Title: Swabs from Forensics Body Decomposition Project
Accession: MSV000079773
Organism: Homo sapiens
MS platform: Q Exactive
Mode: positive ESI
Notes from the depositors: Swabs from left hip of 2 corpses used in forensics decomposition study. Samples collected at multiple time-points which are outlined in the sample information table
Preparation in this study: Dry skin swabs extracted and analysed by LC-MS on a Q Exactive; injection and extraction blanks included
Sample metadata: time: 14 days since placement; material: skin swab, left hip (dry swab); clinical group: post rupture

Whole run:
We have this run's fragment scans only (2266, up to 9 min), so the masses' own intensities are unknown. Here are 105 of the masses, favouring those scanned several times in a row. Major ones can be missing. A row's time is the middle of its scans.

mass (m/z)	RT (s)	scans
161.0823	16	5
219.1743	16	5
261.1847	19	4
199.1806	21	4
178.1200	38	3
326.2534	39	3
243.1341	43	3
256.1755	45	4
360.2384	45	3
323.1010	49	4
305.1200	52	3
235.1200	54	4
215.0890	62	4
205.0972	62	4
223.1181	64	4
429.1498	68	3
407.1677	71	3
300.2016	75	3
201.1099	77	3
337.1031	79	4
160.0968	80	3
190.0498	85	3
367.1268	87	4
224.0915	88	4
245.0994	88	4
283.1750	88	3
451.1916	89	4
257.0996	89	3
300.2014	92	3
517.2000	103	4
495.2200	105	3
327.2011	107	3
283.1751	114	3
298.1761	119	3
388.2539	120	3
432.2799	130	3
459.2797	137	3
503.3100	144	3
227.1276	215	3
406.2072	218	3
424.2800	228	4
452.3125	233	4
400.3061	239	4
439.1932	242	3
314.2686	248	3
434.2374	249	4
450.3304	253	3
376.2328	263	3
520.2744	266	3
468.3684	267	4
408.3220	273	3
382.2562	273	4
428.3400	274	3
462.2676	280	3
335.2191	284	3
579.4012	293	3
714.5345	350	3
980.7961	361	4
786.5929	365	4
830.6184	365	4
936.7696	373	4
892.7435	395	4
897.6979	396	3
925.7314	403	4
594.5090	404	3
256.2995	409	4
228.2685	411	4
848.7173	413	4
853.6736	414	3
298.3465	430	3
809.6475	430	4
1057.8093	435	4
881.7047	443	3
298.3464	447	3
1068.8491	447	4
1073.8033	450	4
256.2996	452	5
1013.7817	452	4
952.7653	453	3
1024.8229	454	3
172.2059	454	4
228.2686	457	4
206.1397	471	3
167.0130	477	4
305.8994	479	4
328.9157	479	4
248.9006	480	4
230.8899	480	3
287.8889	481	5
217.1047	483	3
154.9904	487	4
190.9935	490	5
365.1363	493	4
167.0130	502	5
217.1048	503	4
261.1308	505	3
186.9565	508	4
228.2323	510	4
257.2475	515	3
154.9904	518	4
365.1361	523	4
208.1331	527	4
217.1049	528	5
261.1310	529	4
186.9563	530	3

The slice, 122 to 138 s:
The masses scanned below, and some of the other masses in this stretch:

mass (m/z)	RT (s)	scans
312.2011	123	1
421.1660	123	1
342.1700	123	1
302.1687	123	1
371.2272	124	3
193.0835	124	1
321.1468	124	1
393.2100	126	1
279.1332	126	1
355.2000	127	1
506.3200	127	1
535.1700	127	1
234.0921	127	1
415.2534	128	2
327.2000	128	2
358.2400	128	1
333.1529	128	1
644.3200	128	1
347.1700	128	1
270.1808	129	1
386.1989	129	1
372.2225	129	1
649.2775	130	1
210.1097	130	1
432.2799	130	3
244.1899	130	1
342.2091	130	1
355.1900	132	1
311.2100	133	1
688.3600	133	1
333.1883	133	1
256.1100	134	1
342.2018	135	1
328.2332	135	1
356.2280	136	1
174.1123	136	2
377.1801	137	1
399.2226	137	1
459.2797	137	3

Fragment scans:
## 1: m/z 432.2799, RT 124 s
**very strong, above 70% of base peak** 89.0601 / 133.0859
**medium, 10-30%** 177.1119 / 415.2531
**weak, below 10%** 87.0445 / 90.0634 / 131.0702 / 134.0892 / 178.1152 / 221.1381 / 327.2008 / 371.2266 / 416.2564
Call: Likely Nonaethylene glycol, OCCOCCOCCOCCOCCOCCOCCOCCOCCO (C18H38O10, [M+NH4]+). Class: Organooxygen compounds.
Peak formulas, by exact mass:
  87.0445: C4H7O2+
  89.0601: C4H9O2+ (piece *CCOCCO)
  177.1119: C8H17O4+ (piece *CCOCCOCCOCCO)
  221.1381: C10H21O5+ (piece *CCOCCOCCOCCOCCO)
  415.2531: C18H39O10+ (loss of NH3)
Possible structures for C18H38O10 [M+NH4]+ (probability):
  Nonaethylene glycol, OCCOCCOCCOCCOCCOCCOCCOCCOCCO 88%
  other 12%

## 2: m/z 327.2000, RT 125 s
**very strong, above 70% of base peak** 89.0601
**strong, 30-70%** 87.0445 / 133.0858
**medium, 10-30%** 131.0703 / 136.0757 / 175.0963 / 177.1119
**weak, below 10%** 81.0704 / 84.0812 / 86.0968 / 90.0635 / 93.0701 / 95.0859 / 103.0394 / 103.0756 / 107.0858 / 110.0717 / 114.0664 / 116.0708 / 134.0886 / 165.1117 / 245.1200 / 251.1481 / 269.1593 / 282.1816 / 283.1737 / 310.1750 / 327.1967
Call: [M+H]+ of C14H30O8; best candidate, uncertain: heptaethylene glycol, OCCOCCOCCOCCOCCOCCOCCO. Class: Organooxygen compounds.
Peak formulas, by exact mass:
  81.0704: C6H9+
  87.0445: C4H7O2+
  89.0601: C4H9O2+
  95.0859: C7H11+
  103.0756: C5H11O2+
  131.0703: C6H11O3+
  175.0963: C8H15O4+
  177.1119: C8H17O4+
  251.1481: C11H23O6+ (loss of C3H8O2)
  269.1593: C11H25O7+ (loss of C3H6O)
Possible structures for C14H30O8 [M+H]+ (probability):
  heptaethylene glycol, OCCOCCOCCOCCOCCOCCOCCO 58%
  other 42%

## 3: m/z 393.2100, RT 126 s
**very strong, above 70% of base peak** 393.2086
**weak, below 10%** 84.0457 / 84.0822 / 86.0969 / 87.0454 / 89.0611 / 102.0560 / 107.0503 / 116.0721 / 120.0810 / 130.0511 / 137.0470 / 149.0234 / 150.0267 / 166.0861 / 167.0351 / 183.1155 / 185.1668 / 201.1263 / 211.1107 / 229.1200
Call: By mass alone: 120.0810 C8H10N+, 102.0560 C4H8NO2+, 86.0969 C5H12N+. Formula: undetermined. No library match.

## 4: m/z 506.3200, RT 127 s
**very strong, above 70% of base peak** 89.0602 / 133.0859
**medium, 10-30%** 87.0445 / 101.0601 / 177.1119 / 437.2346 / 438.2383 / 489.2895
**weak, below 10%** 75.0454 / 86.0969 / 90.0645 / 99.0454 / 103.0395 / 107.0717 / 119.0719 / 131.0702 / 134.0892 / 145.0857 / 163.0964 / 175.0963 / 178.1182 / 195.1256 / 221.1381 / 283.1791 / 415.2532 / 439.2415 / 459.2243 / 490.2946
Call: Ion formula probably C21H48NO12+. This scan alone may not settle the call.
Peak formulas, by exact mass:
  87.0445: C4H7O2+
  89.0602: C4H9O2+
  101.0601: C5H9O2+
  131.0702: C6H11O3+
  163.0964: C7H15O4+
  177.1119: C8H17O4+
  489.2895: C21H45O12+ (loss of NH3)

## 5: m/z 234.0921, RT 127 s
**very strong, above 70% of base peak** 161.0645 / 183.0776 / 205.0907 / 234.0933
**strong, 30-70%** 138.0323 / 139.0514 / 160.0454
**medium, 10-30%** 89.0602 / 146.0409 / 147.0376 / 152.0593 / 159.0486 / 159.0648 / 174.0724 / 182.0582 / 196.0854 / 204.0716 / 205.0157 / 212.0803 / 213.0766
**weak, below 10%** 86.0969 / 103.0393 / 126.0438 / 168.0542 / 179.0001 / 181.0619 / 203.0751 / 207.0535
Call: Precursor loses C2H4O2 to 174.0724. By mass alone: 103.0393 C4H7O3+, 89.0602 C4H9O2+, 86.0969 C5H12N+. Formula: undetermined. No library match.

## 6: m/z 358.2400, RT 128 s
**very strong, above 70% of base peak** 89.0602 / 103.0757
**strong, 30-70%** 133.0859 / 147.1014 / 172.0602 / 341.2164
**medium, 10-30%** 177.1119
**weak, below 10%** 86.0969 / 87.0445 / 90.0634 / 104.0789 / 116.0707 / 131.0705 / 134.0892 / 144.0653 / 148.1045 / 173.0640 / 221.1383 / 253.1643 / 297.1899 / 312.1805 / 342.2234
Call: By mass alone: 103.0757 C5H11O2+, 89.0602 C4H9O2+, 87.0445 C4H7O2+, 86.0969 C5H12N+. Formula: undetermined. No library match.

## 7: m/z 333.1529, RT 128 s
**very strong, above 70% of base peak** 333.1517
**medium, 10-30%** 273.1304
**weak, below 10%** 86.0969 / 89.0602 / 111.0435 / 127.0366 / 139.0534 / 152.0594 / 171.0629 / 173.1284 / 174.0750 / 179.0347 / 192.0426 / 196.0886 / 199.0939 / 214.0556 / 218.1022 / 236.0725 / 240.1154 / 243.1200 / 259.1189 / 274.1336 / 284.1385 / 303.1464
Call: By mass alone: 89.0602 C4H9O2+, 86.0969 C5H12N+. Formula: undetermined. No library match.

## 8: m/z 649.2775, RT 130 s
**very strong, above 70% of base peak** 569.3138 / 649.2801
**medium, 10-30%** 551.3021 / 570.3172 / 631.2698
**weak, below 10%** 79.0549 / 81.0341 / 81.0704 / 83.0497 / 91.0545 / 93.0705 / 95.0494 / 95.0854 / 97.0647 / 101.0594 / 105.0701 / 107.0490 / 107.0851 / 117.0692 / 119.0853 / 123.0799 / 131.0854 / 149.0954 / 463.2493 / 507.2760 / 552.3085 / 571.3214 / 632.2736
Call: Ion formula probably C24H51NaO16P+.
Peak formulas, by exact mass:
  79.0549: C6H7+
  81.0341: C5H5O+
  83.0497: C5H7O+
  95.0494: C6H7O+
  105.0701: C8H9+
  507.2760: C22H44NaO11+
  551.3021: C24H48NaO12+ (loss of H3PO4)
  569.3138: C24H50NaO13+ (loss of HPO3)
  631.2698: C24H49NaO15P+ (loss of H2O)
  649.2801: precursor
Possible structures for C24H51O16P [M+Na]+ (probability):
  O=P(O)(O)OCCOCCOCCOCCOCCOCCOCCOCCOCCOCCOCCOCCO (in silico) 21%
  other 79%

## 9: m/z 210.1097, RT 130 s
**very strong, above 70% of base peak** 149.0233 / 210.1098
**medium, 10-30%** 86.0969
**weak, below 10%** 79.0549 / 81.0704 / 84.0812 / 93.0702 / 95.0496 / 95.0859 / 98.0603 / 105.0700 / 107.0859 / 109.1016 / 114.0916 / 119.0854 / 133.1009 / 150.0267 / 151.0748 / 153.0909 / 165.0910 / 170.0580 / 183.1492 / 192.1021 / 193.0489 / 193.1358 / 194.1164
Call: Ion formula probably C9H17NNaO3+. Another ion of the same compound would help confirm this.

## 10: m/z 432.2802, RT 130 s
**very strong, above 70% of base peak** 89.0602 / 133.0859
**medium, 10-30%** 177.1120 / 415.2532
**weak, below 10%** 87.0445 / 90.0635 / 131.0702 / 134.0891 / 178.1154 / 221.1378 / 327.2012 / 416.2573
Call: Likely Nonaethylene glycol, OCCOCCOCCOCCOCCOCCOCCOCCOCCO (C18H38O10, [M+NH4]+).
Peak formulas, by exact mass:
  87.0445: C4H7O2+
  89.0602: C4H9O2+ (piece *CCOCCO)
  177.1120: C8H17O4+ (piece *CCOCCOCCOCCO)
  221.1378: C10H21O5+ (piece *CCOCCOCCOCCOCCO)
  415.2532: C18H39O10+ (loss of NH3)
Possible structures for C18H38O10 [M+NH4]+ (probability):
  Nonaethylene glycol, OCCOCCOCCOCCOCCOCCOCCOCCOCCO 88%
  other 12%

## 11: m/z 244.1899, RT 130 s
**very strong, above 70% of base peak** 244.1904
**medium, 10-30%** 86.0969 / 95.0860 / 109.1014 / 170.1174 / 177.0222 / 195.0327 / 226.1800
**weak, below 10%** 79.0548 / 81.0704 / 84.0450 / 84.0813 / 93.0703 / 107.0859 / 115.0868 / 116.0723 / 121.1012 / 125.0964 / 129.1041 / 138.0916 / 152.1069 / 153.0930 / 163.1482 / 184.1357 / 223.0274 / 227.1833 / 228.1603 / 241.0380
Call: Ion formula probably C13H26NO3+.
Peak formulas, by exact mass:
  79.0548: C6H7+
  81.0704: C6H9+
  84.0450: C4H6NO+
  84.0813: C5H10N+
  86.0969: C5H12N+
  93.0703: C7H9+
  95.0860: C7H11+
  107.0859: C8H11+
  109.1014: C8H13+
  121.1012: C9H13+
  125.0964: C8H13O+
  163.1482: C12H19+
  170.1174: C9H16NO2+ (loss of C4H10O)
  226.1800: C13H24NO2+ (loss of H2O)
  228.1603: C12H22NO3+ (loss of CH4)
  244.1904: precursor

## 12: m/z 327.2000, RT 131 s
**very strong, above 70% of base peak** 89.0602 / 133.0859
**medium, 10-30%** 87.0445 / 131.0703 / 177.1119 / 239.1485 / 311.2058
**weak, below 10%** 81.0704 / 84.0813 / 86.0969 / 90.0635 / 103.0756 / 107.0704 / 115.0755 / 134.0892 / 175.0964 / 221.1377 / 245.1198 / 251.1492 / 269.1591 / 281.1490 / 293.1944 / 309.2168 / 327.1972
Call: Ion formula C14H31O8+; adduct and structure open. Class: Organooxygen compounds.
Peak formulas, by exact mass:
  87.0445: C4H7O2+
  89.0602: C4H9O2+
  115.0755: C6H11O2+
  131.0703: C6H11O3+
  175.0964: C8H15O4+
  177.1119: C8H17O4+
  239.1485: C10H23O6+ (loss of C4H8O2)

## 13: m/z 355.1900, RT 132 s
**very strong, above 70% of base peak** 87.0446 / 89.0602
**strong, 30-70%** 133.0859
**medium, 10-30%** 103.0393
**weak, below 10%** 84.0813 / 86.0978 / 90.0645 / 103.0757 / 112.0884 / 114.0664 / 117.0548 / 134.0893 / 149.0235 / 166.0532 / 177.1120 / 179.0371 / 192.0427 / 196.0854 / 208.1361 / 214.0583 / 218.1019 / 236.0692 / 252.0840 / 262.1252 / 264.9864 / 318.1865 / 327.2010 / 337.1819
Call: Ion formula probably C22H27O4+.
Peak formulas, by exact mass:
  87.0446: C4H7O2+
  103.0393: C4H7O3+
  117.0548: C5H9O3+
  149.0235: C8H5O3+

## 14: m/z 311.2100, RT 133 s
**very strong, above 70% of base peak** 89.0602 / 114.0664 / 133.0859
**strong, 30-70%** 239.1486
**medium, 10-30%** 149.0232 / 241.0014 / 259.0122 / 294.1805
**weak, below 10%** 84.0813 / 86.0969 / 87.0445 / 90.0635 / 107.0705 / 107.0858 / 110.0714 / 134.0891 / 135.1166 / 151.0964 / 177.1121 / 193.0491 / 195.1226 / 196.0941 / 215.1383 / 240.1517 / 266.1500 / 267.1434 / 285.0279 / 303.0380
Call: By mass alone: 89.0602 C4H9O2+, 87.0445 C4H7O2+. Formula: undetermined. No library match.

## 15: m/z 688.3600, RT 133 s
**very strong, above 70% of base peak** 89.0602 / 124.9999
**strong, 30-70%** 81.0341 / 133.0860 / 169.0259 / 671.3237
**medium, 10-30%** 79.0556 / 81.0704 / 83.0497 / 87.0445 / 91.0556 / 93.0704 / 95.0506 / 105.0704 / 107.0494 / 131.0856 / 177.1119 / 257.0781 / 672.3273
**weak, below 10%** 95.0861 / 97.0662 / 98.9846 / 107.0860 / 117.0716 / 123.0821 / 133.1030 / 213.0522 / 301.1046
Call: By mass alone: 131.0856 C10H11+, 107.0860 C8H11+, 107.0494 C7H7O+, 105.0704 C8H9+, 95.0861 C7H11+, 93.0704 C7H9+, 89.0602 C4H9O2+, 87.0445 C4H7O2+, 83.0497 C5H7O+, 81.0704 C6H9+, 81.0341 C5H5O+. Formula: undetermined. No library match.

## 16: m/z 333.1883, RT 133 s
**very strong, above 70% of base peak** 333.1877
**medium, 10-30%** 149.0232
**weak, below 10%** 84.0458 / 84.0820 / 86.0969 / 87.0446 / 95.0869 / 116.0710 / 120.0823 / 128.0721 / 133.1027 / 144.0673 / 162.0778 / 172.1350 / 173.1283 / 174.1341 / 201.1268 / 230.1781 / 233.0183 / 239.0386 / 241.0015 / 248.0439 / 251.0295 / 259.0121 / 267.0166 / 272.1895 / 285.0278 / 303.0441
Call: By mass alone: 116.0710 C5H10NO2+, 86.0969 C5H12N+. Formula: undetermined. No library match.

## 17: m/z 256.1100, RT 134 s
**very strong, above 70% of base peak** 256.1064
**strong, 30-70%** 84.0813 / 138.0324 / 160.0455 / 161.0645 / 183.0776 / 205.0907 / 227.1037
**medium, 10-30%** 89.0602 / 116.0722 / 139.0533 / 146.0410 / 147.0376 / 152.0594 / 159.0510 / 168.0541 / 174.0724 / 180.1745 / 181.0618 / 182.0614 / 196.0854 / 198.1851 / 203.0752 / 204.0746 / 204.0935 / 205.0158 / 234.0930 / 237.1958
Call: By mass alone: 89.0602 C4H9O2+, 84.0813 C5H10N+. Formula: undetermined. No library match.

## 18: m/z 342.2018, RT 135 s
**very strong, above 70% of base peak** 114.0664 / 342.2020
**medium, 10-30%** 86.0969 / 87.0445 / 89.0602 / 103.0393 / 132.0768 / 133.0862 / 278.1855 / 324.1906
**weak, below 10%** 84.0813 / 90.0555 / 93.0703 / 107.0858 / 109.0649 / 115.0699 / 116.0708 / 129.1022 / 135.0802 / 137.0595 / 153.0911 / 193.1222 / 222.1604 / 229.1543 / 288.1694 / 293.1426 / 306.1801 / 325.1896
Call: Level 4: C16H27N3O5 | [M+H]+.
Peak formulas, by exact mass:
  84.0813: C5H10N+
  86.0969: C5H12N+
  87.0445: C4H7O2+
  89.0602: C4H9O2+
  90.0555: C3H8NO2+
  93.0703: C7H9+
  103.0393: C4H7O3+
  107.0858: C8H11+
  109.0649: C7H9O+
  114.0664: C4H8N3O+
  129.1022: C6H13N2O+
  132.0768: C4H10N3O2+
  135.0802: C9H11O+
  137.0595: C8H9O2+
  153.0911: C9H13O2+
  193.1222: C12H17O2+
  222.1604: C12H20N3O+
  229.1543: C11H21N2O3+
  278.1855: C15H24N3O2+ (loss of CH2O2 + H2O)
  288.1694: C16H22N3O2+ (loss of 3 H2O)
  306.1801: C16H24N3O3+ (loss of 2 H2O)
  324.1906: C16H26N3O4+ (loss of H2O)
  342.2020: precursor

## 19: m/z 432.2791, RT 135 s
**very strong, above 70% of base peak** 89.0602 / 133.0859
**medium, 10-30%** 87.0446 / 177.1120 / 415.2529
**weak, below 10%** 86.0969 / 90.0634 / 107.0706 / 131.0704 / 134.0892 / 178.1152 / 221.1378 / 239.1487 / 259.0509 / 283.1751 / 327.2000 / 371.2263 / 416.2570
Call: Likely Nonaethylene glycol, OCCOCCOCCOCCOCCOCCOCCOCCOCCO (C18H38O10, [M+NH4]+). Class: Organooxygen compounds.
Peak formulas, by exact mass:
  87.0446: C4H7O2+
  89.0602: C4H9O2+ (piece *CCOCCO)
  177.1120: C8H17O4+ (piece *CCOCCOCCOCCO)
  221.1378: C10H21O5+ (piece *CCOCCOCCOCCOCCO)
  415.2529: C18H39O10+ (loss of NH3)
Possible structures for C18H38O10 [M+NH4]+ (probability):
  Nonaethylene glycol, OCCOCCOCCOCCOCCOCCOCCOCCOCCO 87%
  other 13%

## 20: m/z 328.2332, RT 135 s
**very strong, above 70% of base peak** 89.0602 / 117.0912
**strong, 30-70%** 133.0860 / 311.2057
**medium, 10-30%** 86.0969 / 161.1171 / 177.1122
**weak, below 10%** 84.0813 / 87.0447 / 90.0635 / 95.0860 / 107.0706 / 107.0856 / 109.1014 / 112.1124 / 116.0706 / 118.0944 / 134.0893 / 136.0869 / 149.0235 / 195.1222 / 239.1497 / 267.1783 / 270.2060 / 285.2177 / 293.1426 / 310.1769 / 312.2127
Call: Likely CCOCCOCCOCCOCCOCCOCCO (C14H30O7, [M+NH4]+).
Peak formulas, by exact mass:
  87.0447: C4H7O2+
  89.0602: C4H9O2+
  117.0912: C6H13O2+ (piece *CCOCCOCC)
  161.1171: C8H17O3+ (piece *CCOCCOCCOCC)
  177.1122: C8H17O4+
  311.2057: C14H31O7+ (loss of NH3)
Possible structures for C14H30O7 [M+NH4]+ (probability):
  CCOCCOCCOCCOCCOCCOCCO 71%
  other 29%

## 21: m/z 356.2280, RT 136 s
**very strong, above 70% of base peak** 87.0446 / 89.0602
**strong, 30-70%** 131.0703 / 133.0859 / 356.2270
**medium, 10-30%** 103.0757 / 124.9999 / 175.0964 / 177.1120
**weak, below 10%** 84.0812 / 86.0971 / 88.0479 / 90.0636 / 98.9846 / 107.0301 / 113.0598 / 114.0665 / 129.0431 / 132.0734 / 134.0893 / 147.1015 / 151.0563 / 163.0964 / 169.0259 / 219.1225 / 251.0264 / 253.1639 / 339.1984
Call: Ion C15H34NO8+, likely [M+NH4]+ of C15H30O8; structure open.
Peak formulas, by exact mass:
  87.0446: C4H7O2+
  89.0602: C4H9O2+
  103.0757: C5H11O2+
  131.0703: C6H11O3+
  163.0964: C7H15O4+
  175.0964: C8H15O4+
  177.1120: C8H17O4+
  356.2270: precursor
Possible structures for C15H30O8 [M+NH4]+ (probability):
  COCCOCCOCCOCCOCCOCCC(=O)OC 40%
  COCCOCCOCCOCCOCCOCCOCC=O 4%
  other 56%

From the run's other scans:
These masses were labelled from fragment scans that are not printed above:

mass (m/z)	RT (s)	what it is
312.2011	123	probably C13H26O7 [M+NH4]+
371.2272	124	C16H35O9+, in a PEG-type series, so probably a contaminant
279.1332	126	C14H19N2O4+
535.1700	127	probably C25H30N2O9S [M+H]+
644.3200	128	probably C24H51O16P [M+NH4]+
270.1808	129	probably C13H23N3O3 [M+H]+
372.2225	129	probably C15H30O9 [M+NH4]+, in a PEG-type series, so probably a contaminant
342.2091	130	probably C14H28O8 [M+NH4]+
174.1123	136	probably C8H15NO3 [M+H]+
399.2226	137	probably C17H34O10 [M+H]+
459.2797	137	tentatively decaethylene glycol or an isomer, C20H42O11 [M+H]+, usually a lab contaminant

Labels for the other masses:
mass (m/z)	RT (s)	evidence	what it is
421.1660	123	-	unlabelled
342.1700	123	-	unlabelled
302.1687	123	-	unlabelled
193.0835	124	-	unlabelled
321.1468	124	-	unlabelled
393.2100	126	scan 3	unlabelled
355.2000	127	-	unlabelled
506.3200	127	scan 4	tentatively C21H48NO12+, in a PEG-type series, so probably a contaminant
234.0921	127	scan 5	unlabelled
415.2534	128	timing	probably [M+H]+ of the molecule that gives 432.2799 (likely Nonaethylene glycol), usually a lab contaminant
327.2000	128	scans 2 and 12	tentatively heptaethylene glycol, C14H30O8 [M+H]+, usually a lab contaminant
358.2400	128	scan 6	unlabelled
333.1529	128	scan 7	unlabelled
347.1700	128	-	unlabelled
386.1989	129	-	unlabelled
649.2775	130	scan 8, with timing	probably [M+Na]+ of the molecule that gives 644.3200 (C24H51O16P)
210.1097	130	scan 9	tentatively C9H17NNaO3+
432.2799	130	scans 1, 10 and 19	likely Nonaethylene glycol, C18H38O10 [M+NH4]+, usually a lab contaminant
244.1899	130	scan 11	tentatively C13H26NO3+
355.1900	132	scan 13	tentatively C22H27O4+
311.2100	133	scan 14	unlabelled
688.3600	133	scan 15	unlabelled
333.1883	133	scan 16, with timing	probably [M+Na]+ of the molecule that gives 328.2332 (likely CCOCCOCCOCCOCCOCCOCCO), usually a lab contaminant
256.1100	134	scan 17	unlabelled
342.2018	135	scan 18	probably C16H27N3O5 [M+H]+
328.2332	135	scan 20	likely CCOCCOCCOCCOCCOCCOCCO, C14H30O7 [M+NH4]+, usually a lab contaminant
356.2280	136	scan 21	probably C15H30O8 [M+NH4]+
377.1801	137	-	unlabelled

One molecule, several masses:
- At 128 s, 2 masses probably come from one molecule, C24H51O16P: 644.3200 [M+NH4]+ and 649.2775 [M+Na]+.
- At 130 s, 2 masses probably come from one molecule, likely Nonaethylene glycol (C18H38O10), usually a lab contaminant: 432.2799 [M+NH4]+ and 415.2534 [M+H]+.
- At 135 s, 2 masses probably come from one molecule, likely CCOCCOCCOCCOCCOCCOCCO (C14H30O7), usually a lab contaminant: 328.2332 [M+NH4]+ and 333.1883 [M+Na]+.